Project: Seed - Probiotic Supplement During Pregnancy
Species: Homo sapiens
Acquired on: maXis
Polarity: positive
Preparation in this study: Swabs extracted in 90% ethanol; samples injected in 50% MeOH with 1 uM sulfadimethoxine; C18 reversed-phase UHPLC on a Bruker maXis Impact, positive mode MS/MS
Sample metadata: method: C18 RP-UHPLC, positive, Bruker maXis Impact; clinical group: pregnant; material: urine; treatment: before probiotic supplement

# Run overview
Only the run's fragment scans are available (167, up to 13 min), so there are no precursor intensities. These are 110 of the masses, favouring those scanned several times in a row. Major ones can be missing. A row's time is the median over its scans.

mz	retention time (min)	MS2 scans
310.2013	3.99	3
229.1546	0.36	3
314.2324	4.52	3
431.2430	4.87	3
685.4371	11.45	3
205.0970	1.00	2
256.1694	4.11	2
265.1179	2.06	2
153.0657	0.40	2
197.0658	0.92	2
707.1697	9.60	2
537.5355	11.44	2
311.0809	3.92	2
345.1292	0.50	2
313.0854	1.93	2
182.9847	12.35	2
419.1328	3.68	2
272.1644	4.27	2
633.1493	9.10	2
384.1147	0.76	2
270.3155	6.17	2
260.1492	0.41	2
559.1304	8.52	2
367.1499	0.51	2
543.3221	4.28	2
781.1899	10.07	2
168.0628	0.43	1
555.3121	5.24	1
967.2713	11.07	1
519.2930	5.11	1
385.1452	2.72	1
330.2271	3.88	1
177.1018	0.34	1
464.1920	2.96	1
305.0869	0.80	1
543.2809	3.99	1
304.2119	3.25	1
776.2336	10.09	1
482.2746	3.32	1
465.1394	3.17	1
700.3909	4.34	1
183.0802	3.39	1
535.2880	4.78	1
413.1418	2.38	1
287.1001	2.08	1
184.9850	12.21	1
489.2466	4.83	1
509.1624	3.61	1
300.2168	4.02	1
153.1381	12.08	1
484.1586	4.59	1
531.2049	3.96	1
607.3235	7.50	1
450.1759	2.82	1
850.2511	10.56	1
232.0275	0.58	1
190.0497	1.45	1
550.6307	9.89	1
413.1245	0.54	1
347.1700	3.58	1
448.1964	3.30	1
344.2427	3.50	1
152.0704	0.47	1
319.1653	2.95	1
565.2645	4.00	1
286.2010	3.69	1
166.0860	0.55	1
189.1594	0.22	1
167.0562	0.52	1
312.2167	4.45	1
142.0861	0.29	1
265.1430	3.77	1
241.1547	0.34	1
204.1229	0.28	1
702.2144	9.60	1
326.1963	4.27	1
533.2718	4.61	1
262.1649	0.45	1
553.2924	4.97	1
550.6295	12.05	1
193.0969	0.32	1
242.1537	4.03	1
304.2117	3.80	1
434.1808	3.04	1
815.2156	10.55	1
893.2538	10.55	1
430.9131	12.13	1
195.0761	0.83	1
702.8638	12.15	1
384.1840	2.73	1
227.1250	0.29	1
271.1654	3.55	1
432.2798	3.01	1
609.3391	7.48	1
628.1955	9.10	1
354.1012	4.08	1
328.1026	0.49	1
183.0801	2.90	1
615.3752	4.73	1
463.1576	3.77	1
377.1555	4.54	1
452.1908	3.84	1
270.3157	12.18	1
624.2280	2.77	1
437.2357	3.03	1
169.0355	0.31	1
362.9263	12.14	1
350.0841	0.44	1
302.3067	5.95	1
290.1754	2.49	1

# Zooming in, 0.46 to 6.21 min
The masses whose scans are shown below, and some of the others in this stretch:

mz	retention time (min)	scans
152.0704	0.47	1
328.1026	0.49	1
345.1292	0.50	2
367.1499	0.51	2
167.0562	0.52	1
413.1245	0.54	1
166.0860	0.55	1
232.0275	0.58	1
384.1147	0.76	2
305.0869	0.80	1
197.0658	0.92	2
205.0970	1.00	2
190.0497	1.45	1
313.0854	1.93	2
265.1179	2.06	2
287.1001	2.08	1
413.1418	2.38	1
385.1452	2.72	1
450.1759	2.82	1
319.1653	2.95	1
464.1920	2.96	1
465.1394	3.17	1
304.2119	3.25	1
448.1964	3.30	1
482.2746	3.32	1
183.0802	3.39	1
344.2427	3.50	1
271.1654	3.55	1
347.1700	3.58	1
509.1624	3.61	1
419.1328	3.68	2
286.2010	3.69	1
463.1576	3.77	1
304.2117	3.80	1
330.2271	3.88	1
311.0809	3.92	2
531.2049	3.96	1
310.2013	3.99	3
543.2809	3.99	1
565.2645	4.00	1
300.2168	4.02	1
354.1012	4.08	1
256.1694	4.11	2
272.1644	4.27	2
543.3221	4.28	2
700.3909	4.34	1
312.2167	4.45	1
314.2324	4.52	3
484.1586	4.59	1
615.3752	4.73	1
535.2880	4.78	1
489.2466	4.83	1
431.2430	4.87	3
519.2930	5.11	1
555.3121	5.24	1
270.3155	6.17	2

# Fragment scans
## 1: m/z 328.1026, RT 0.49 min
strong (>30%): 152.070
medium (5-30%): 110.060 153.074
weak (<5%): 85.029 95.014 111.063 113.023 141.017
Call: [M+H]+ of C14H17NO8: Acetaminophen glucuronide, CC(=O)Nc1ccc(OC2OC(C(=O)O)C(O)C(O)C2O)cc1, or an isomer much like it. Confidence 0.93. Class: Organooxygen compounds.
Candidates for C14H17NO8 [M+H]+, with the chance of each: Acetaminophen glucuronide, CC(=O)Nc1ccc(OC2OC(C(=O)O)C(O)C(O)C2O)cc1 (45%); none of these (55%)
Assigned peaks: 152.070 C8H10NO2+; 110.060 C6H8NO+

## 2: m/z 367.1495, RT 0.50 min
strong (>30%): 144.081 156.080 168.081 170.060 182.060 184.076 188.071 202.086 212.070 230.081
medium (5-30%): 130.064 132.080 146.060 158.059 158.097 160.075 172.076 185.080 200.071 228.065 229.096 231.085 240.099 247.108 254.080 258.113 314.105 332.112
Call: C17H22N2O7, [M+H]+: 1-beta-D-Glucopyranosyl-L-tryptophan or an isomer (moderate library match). NC(Cc1cn(C2OC(CO)C(O)C(O)C2O)c2ccccc12)C(=O)O. Class: Nucleosides, nucleotides, and analogues / Nucleoside and nucleotide analogues.
Assigned peaks: 332.112 C17H18NO6+ (H2O + NH3 lost); 258.113 C15H16NO3+; 230.081 C13H12NO3+; 229.096 C13H13N2O2+; 202.086 C12H12NO2+; 200.071 C12H10NO2+; 188.071 C11H10NO2+; 184.076 C12H10NO+; 182.060 C12H8NO+; 170.060 C11H8NO+; 168.081 C12H10N+; 160.075 C10H10NO+; 158.097 C11H12N+; 156.080 C11H10N+; 146.060 C9H8NO+; 144.081 C10H10N+; 132.080 C9H10N+; 130.064 C9H8N+

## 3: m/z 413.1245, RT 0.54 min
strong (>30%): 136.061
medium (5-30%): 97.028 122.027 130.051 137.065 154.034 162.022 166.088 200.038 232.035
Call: C15H21N6O6S+; most likely C15H20N6O6S as [M+H]+. No structure assigned. Confidence 0.97. Class: 5'-deoxyribonucleosides.
Candidates for C15H20N6O6S [M+H]+, with the chance of each: CC(=O)NC(CSCC1OC(n2cnc3c(N)ncnc32)C(O)C1O)C(=O)O (in silico) (22%); none of these (78%)
Assigned peaks: 200.038 C8H10NO3S+; 162.022 C5H8NO3S+; 154.034 C3H8NO6+; 136.061 C5H6N5+; 122.027 C3H8NO2S+; 97.028 C5H5O2+

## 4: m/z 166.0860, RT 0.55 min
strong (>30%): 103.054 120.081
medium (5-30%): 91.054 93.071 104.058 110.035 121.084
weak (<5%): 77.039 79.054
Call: Level 2: Phenylalanine | C9H11NO2 | [M+H]+ | NC(Cc1ccccc1)C(=O)O. (Organic acids and derivatives / Carboxylic acids and derivatives).
Assigned peaks: 120.081 C8H10N+ phenylalanine immonium; 103.054 C8H7+ (CH5NO2 lost); 93.071 C7H9+ from *Cc1ccccc1; 91.054 C7H7+ benzyl/tropylium; 79.054 C6H7+ from *c1ccccc1

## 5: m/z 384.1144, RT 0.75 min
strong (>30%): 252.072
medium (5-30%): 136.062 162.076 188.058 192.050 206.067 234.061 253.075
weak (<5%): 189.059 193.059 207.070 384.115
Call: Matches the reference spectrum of S-N6-succinyladenosine. Formula C14H17N5O8, ion [M+H]+, structure O=C(O)CC(Nc1ncnc2c1ncn2C1OC(CO)C(O)C1O)C(=O)O. Isomers are not excluded. Compound class: Nucleosides, nucleotides, and analogues > Purine nucleosides.
Assigned peaks: 384.115 C14H18N5O8+ (precursor); 252.072 C9H10N5O4+ from *n1cnc2c(NC(CC(=O)O)C(=O)O)ncnc21; 206.067 C8H8N5O2+; 192.050 C6H10NO6+; 188.058 C10H8N2O2+•; 162.076 C6H12NO4+; 136.062 C5H6N5+ protonated adenine

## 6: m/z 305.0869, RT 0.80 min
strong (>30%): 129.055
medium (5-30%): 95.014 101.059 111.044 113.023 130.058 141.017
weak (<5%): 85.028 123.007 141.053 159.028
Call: C12H17O9+; most likely C12H16O9 as [M+H]+. No structure assigned. Confidence 0.96. Class: Organooxygen compounds.
Candidates for C12H16O9 [M+H]+, with the chance of each: CC1=C(OC2OC(C(=O)O)C(O)C(O)C2O)C(=O)C(C)O1 (in silico) (16%); none of these (84%)
Assigned peaks: 141.017 C6H5O4+; 129.055 C6H9O3+; 113.023 C5H5O3+; 111.044 C6H7O2+; 101.059 C5H9O2+; 85.028 C4H5O2+

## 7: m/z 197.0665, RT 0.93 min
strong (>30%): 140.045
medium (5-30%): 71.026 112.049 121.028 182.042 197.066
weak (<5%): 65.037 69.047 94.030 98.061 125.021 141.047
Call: [M+H]+, C7H8N4O3, Cn1c(=O)[nH]c2[nH]c(=O)n(C)c2c1=O, 1,7-dimethyluric acid [level 2]. Belongs to Organoheterocyclic compounds > Imidazopyrimidines.
Assigned peaks: 197.066 C7H9N4O3+ (precursor); 140.045 C5H6N3O2+ (C2H3NO lost); 112.049 C4H6N3O+ (C3H3NO2 lost)

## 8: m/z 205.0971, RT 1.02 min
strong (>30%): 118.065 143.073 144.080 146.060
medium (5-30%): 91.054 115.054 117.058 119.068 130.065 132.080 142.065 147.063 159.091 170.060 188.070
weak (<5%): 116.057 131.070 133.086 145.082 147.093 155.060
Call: Level 2: Tryptophan | C11H12N2O2 | [M+H]+ | NC(Cc1c[nH]c2ccccc12)C(=O)O. Class: Organoheterocyclic compounds > Indoles and derivatives.
Assigned peaks: 188.070 C11H10NO2+ (NH3 lost); 170.060 C11H8NO+ (H2O + NH3 lost); 159.091 C10H11N2+ tryptophan immonium; 146.060 C9H8NO+ (C2H5NO lost); 144.080 C10H10N+ (CH3NO2 lost); 143.073 C10H9N+•; 142.065 C10H8N+ (CH5NO2 lost); 132.080 C9H10N+ from *Cc1c[nH]c2ccccc12; 130.065 C9H8N+ indolylmethyl (quinolinium); 118.065 C8H8N+ from *c1c[nH]c2ccccc12; 117.058 C8H7N+•; 115.054 C9H7+ (C2H6N2O2 lost); 91.054 C7H7+

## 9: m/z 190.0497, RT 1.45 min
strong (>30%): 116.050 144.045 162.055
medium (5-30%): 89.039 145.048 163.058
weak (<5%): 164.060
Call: Kynurenic acid, C10H7NO3, [M+H]+, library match (level 2). SMILES O=C(O)c1cc(=O)c2ccccc2[nH]1. Compound class: Quinolines and derivatives.
Assigned peaks: 162.055 C9H8NO2+ (CO lost); 144.045 C9H6NO+ (CH2O2 lost); 116.050 C8H6N+ (C2H2O3 lost); 89.039 C7H5+

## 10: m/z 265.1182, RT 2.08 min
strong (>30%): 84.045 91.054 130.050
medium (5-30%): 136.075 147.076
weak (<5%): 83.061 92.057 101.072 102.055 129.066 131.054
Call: [M+H]+, C13H16N2O4, NC(=O)CCC(NC(=O)Cc1ccccc1)C(=O)O, Phenylacetylglutamine [level 2]. (Carboxylic acids and derivatives).
Assigned peaks: 147.076 C5H11N2O3+ from *NC(CCC(N)=O)C(=O)O; 136.075 C8H10NO+ from *NC(=O)Cc1ccccc1; 130.050 C5H8NO3+ from *C(CCC(N)=O)C(=O)O; 129.066 C5H9N2O2+; 102.055 C4H8NO2+; 91.054 C7H7+ benzyl/tropylium; 84.045 C4H6NO+

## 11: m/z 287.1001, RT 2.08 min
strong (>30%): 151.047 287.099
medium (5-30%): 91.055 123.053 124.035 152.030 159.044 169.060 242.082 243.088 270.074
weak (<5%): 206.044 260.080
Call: Elutes with scan 10, and the two masses fit one molecule, C13H16N2O4, as [M+H]+ there and [M+Na]+ here. C13H16N2O4, seen as [M+Na]+; assigned to Phenylacetylglutamine, NC(=O)CCC(NC(=O)Cc1ccccc1)C(=O)O. Confidence 0.93. Class: Carboxylic acids and derivatives.
Candidates for C13H16N2O4 [M+Na]+, with the chance of each: Phenylacetylglutamine, NC(=O)CCC(NC(=O)Cc1ccccc1)C(=O)O (93%); none of these (7%)
Assigned peaks: 287.099 C13H16N2NaO4+ (precursor); 270.074 C13H13NNaO4+ (NH3 lost); 206.044 C10H8NO4+ (C3H8NNa lost); 169.060 C7H9N2O3+; 159.044 C10H7O2+; 151.047 C5H8N2NaO2+; 123.053 C4H8N2NaO+; 91.055 C7H7+ benzyl/tropylium

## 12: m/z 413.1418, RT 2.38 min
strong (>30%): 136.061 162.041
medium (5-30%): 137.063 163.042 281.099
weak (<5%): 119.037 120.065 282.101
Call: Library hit: N6-Threonylcarbamoyladenosine; C15H20N6O8; [M+H]+; CC(O)C(NC(=O)Nc1ncnc2c1ncn2C1OC(CO)C(O)C1O)C(=O)O. Regioisomers cannot be ruled out by MS2. (Nucleosides, nucleotides, and analogues / Purine nucleosides).
Assigned peaks: 281.099 C10H13N6O4+ from *n1cnc2c(NC(=O)NC(C(=O)O)C(C)O)ncnc21; 162.041 C6H4N5O+; 136.061 C5H6N5+ protonated adenine; 120.065 C4H10NO3+ from *NC(C(=O)O)C(C)O

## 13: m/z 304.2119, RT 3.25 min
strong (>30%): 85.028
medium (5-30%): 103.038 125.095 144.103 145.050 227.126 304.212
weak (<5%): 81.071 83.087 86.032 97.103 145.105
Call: Level 3: CAR 8:0;O | C15H29NO5 | [M+H]+. Only the carbons, unsaturation and extra oxygens of the chain are known.
Assigned peaks: 304.212 C15H30NO5+ (precursor); 145.050 C6H9O4+; 103.038 C4H7O3+; 85.028 C4H5O2+

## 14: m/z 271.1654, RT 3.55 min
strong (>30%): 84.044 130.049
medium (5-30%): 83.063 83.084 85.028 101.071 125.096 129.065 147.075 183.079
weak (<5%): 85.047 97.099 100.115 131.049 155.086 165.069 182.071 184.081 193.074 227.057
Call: C13H23N2O4+; most likely C13H22N2O4 as [M+H]+. No structure assigned. Confidence 0.92. Class: Carboxylic acids and derivatives.
Assigned peaks: 131.049 C9H7O+; 130.049 C5H8NO3+; 129.065 C5H9N2O2+; 125.096 C8H13O+; 101.071 C4H9N2O+; 85.028 C4H5O2+; 84.044 C4H6NO+

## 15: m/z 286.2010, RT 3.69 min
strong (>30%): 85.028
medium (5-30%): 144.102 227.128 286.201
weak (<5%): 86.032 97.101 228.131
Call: Composition C15H28NO4+; not identified further. Confidence 1.00. Class: Fatty Acyls.
Assigned peaks: 286.201 C15H28NO4+ (precursor); 227.128 C12H19O4+ (C3H9N lost); 144.102 C7H14NO2+; 85.028 C4H5O2+

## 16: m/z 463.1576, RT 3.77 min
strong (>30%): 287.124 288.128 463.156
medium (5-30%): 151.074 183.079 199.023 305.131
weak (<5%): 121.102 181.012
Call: C21H28NaO10+; most likely C21H28O10 as [M+Na]+. No structure assigned. Confidence 0.92. Class: Organooxygen compounds. Another ion of the same compound would help confirm this.
Assigned peaks: 463.156 C21H28NaO10+ (precursor); 287.124 C15H20NaO4+; 199.023 C8H7O6+

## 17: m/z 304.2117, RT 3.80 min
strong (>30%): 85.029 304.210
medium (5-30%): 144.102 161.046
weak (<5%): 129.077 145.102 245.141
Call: Fragments are those of a acylcarnitine. Mass fits CAR 8:0;O, C15H29NO5, as [M+H]+. The places of the oxygens and of any double bond are not determined.
Assigned peaks: 304.210 C15H30NO5+ (precursor); 144.102 C7H14NO2+; 85.029 C4H5O2+

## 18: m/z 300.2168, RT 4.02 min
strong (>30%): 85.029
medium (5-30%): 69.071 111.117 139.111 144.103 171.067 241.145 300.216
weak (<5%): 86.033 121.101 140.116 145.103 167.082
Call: acylcarnitine; CAR 9:1; C16H29NO4; [M+H]+.
Assigned peaks: 300.216 C16H30NO4+ (precursor); 139.111 C9H15O+; 111.117 C8H15+; 85.029 C4H5O2+

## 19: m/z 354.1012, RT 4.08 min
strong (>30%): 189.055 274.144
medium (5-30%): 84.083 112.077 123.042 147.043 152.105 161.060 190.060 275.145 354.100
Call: C16H20NO6S+; most likely C16H19NO6S as [M+H]+. No structure assigned. Confidence 0.98.
Candidates for C16H19NO6S [M+H]+, with the chance of each: O=C(C=CC=Cc1ccc(O)c(OS(=O)(=O)O)c1)N1CCCCC1 (in silico) (8%); O=C(C=CC=Cc1ccc(OS(=O)(=O)O)c(O)c1)N1CCCCC1 (in silico) (7%); none of these (85%)
Assigned peaks: 354.100 C16H20NO6S+ (precursor); 274.144 C16H20NO3+ (SO3 lost); 189.055 C11H9O3+; 161.060 C10H9O2+; 147.043 C9H7O2+

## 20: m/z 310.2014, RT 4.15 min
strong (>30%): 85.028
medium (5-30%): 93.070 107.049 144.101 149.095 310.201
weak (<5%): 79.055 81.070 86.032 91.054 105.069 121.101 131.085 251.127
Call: Level 3: CAR 10:3 | C17H27NO4 | [M+H]+.
Assigned peaks: 310.201 C17H28NO4+ (precursor); 251.127 C14H19O4+ (C3H9N lost); 149.095 C10H13O+; 144.101 C7H14NO2+; 131.085 C10H11+; 121.101 C9H13+; 107.049 C7H7O+; 93.070 C7H9+; 85.028 C4H5O2+

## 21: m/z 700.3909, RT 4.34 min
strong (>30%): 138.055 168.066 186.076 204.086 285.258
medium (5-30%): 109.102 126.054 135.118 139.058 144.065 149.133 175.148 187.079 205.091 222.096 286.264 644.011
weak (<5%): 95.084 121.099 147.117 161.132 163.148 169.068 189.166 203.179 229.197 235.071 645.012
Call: C35H58NO13+; most likely C35H57NO13 as [M+H]+. No structure assigned. Confidence 0.91. Class: Steroids and steroid derivatives.
Assigned peaks: 285.258 C21H33+; 204.086 C8H14NO5+; 186.076 C8H12NO4+; 175.148 C13H19+; 168.066 C8H10NO3+; 163.148 C12H19+; 147.117 C11H15+; 144.065 C6H10NO3+; 138.055 C7H8NO2+; 126.054 C6H8NO2+; 109.102 C8H13+

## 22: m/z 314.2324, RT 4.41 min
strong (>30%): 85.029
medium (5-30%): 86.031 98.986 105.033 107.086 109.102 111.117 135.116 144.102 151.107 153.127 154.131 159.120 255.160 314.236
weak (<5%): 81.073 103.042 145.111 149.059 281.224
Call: CAR 10:1, C17H31NO4, [M+H]+; acylcarnitine by its class-specific fragments. The chain is known only by its carbons and double bonds.
Assigned peaks: 314.236 C17H32NO4+ (precursor); 153.127 C10H17O+; 149.059 C9H9O2+; 144.102 C7H14NO2+; 135.116 C10H15+; 111.117 C8H15+; 109.102 C8H13+; 107.086 C8H11+; 105.033 C7H5O+; 85.029 C4H5O2+

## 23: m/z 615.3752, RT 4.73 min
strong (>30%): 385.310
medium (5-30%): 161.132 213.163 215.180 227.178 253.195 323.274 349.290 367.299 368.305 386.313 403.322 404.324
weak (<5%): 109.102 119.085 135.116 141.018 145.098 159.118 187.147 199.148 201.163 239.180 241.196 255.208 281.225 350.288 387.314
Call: C32H55O11+; most likely C32H54O11 as [M+H]+. No structure assigned. Confidence 0.93. Class: Steroids and steroid derivatives.
Assigned peaks: 385.310 C26H41O2+; 323.274 C24H35+; 281.225 C21H29+; 253.195 C19H25+; 227.178 C17H23+; 215.180 C16H23+; 213.163 C16H21+; 201.163 C15H21+; 161.132 C12H17+; 141.018 C6H5O4+; 119.085 C9H11+

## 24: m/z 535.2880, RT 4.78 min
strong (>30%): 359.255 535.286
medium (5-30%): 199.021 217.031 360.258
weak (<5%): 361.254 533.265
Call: C27H44NaO9+; most likely C27H44O9 as [M+Na]+. No structure assigned. Confidence 0.99. Class: Steroids and steroid derivatives.
Candidates for C27H44O9 [M+Na]+, with the chance of each: Pregnanetriol 3a-O-b-glucuronide, CC(O)C1(O)CCC2C3CCC4CC(OC5OC(C(=O)O)C(O)C(O)C5O)CCC4(C)C3CCC21C (9%); CC(O)C1CCC2C3CC(O)C4CC(OC5OC(C(=O)O)C(O)C(O)C5O)CCC4(C)C3CCC12C (4%); none of these (87%)
Assigned peaks: 535.286 C27H44NaO9+ (precursor); 359.255 C21H36NaO3+; 217.031 C6H10NaO7+; 199.021 C6H8NaO6+

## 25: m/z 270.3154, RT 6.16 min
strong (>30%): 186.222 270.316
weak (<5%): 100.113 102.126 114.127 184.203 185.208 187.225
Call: Composition C18H40N+; not identified further. Confidence 1.00. Class: Organonitrogen compounds.
Assigned peaks: 270.316 C18H40N+ (precursor); 186.222 C12H28N+ (C6H12 lost)

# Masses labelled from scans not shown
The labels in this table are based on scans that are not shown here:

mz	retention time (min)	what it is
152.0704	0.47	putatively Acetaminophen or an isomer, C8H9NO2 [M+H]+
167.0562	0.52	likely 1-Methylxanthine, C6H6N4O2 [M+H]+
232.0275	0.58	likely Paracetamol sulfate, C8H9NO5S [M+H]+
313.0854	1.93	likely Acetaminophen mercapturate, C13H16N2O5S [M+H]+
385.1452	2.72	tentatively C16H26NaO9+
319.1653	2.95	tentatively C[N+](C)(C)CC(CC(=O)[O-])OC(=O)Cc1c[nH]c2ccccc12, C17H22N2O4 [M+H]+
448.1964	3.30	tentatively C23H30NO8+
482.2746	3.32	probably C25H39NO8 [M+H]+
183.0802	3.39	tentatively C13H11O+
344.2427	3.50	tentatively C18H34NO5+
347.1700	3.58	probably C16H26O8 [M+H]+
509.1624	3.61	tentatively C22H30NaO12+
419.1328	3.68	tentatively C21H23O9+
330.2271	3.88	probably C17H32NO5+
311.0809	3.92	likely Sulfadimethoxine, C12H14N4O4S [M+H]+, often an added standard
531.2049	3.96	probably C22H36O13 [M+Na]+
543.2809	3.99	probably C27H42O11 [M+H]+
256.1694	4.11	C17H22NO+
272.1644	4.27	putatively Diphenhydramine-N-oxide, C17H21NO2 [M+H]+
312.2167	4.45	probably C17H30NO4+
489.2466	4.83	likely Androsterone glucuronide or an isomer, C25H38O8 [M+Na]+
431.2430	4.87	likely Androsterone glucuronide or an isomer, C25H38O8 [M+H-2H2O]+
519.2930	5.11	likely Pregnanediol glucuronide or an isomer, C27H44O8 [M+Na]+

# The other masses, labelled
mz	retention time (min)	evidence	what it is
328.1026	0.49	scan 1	Acetaminophen glucuronide or an isomer, C14H17NO8 [M+H]+
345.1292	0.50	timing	probably [M+NH4]+ of the molecule that gives 328.1026 (Acetaminophen glucuronide or an isomer)
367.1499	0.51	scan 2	tentatively 1-beta-D-Glucopyranosyl-L-tryptophan or an isomer, C17H22N2O7 [M+H]+
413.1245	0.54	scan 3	probably C15H20N6O6S [M+H]+
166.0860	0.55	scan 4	putatively Phenylalanine, C9H11NO2 [M+H]+
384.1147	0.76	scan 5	putatively S-N6-succinyladenosine, C14H17N5O8 [M+H]+
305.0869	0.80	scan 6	probably C12H16O9 [M+H]+
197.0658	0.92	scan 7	putatively 1,7-dimethyluric acid, C7H8N4O3 [M+H]+
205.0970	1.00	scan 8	putatively Tryptophan, C11H12N2O2 [M+H]+
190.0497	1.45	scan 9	putatively Kynurenic acid, C10H7NO3 [M+H]+
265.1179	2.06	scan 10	putatively Phenylacetylglutamine, C13H16N2O4 [M+H]+
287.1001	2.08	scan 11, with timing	probably [M+Na]+ of the molecule that gives 265.1179 (putatively Phenylacetylglutamine)
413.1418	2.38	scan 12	putatively N6-Threonylcarbamoyladenosine, C15H20N6O8 [M+H]+
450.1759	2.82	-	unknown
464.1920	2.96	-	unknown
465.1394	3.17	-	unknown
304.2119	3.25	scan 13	CAR 8:0;O, C15H29NO5 [M+H]+
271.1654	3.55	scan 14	probably C13H22N2O4 [M+H]+
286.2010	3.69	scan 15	C15H28NO4+
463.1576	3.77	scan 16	probably C21H28O10 [M+Na]+
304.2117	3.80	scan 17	CAR 8:0;O, C15H29NO5 [M+H]+
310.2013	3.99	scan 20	CAR 10:3, C17H27NO4 [M+H]+
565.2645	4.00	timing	probably [M+Na]+ of the molecule that gives 543.2809 (C27H42O11)
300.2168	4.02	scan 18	CAR 9:1, C16H29NO4 [M+H]+
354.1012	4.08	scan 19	probably C16H19NO6S [M+H]+
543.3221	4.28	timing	probably [2M+H]+ of the molecule that gives 272.1644 (putatively Diphenhydramine-N-oxide)
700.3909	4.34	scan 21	probably C35H57NO13 [M+H]+
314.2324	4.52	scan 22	CAR 10:1, C17H31NO4 [M+H]+
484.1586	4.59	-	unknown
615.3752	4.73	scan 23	probably C32H54O11 [M+H]+
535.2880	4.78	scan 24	probably C27H44O9 [M+Na]+
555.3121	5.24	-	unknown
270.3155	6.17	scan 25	C18H40N+

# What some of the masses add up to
- At 0.49 min, 2 masses probably come from one molecule, Acetaminophen glucuronide or an isomer (C14H17NO8): 328.1026 [M+H]+ and 345.1292 [M+NH4]+.
- At 2.06 min, 2 masses probably come from one molecule, putatively Phenylacetylglutamine (C13H16N2O4): 265.1179 [M+H]+ and 287.1001 [M+Na]+.
- At 3.99 min, 2 masses probably come from one molecule, C27H42O11: 543.2809 [M+H]+ and 565.2645 [M+Na]+.
- At 4.27 min, 2 masses probably come from one molecule, putatively Diphenhydramine-N-oxide (C17H21NO2): 272.1644 [M+H]+ and 543.3221 [2M+H]+.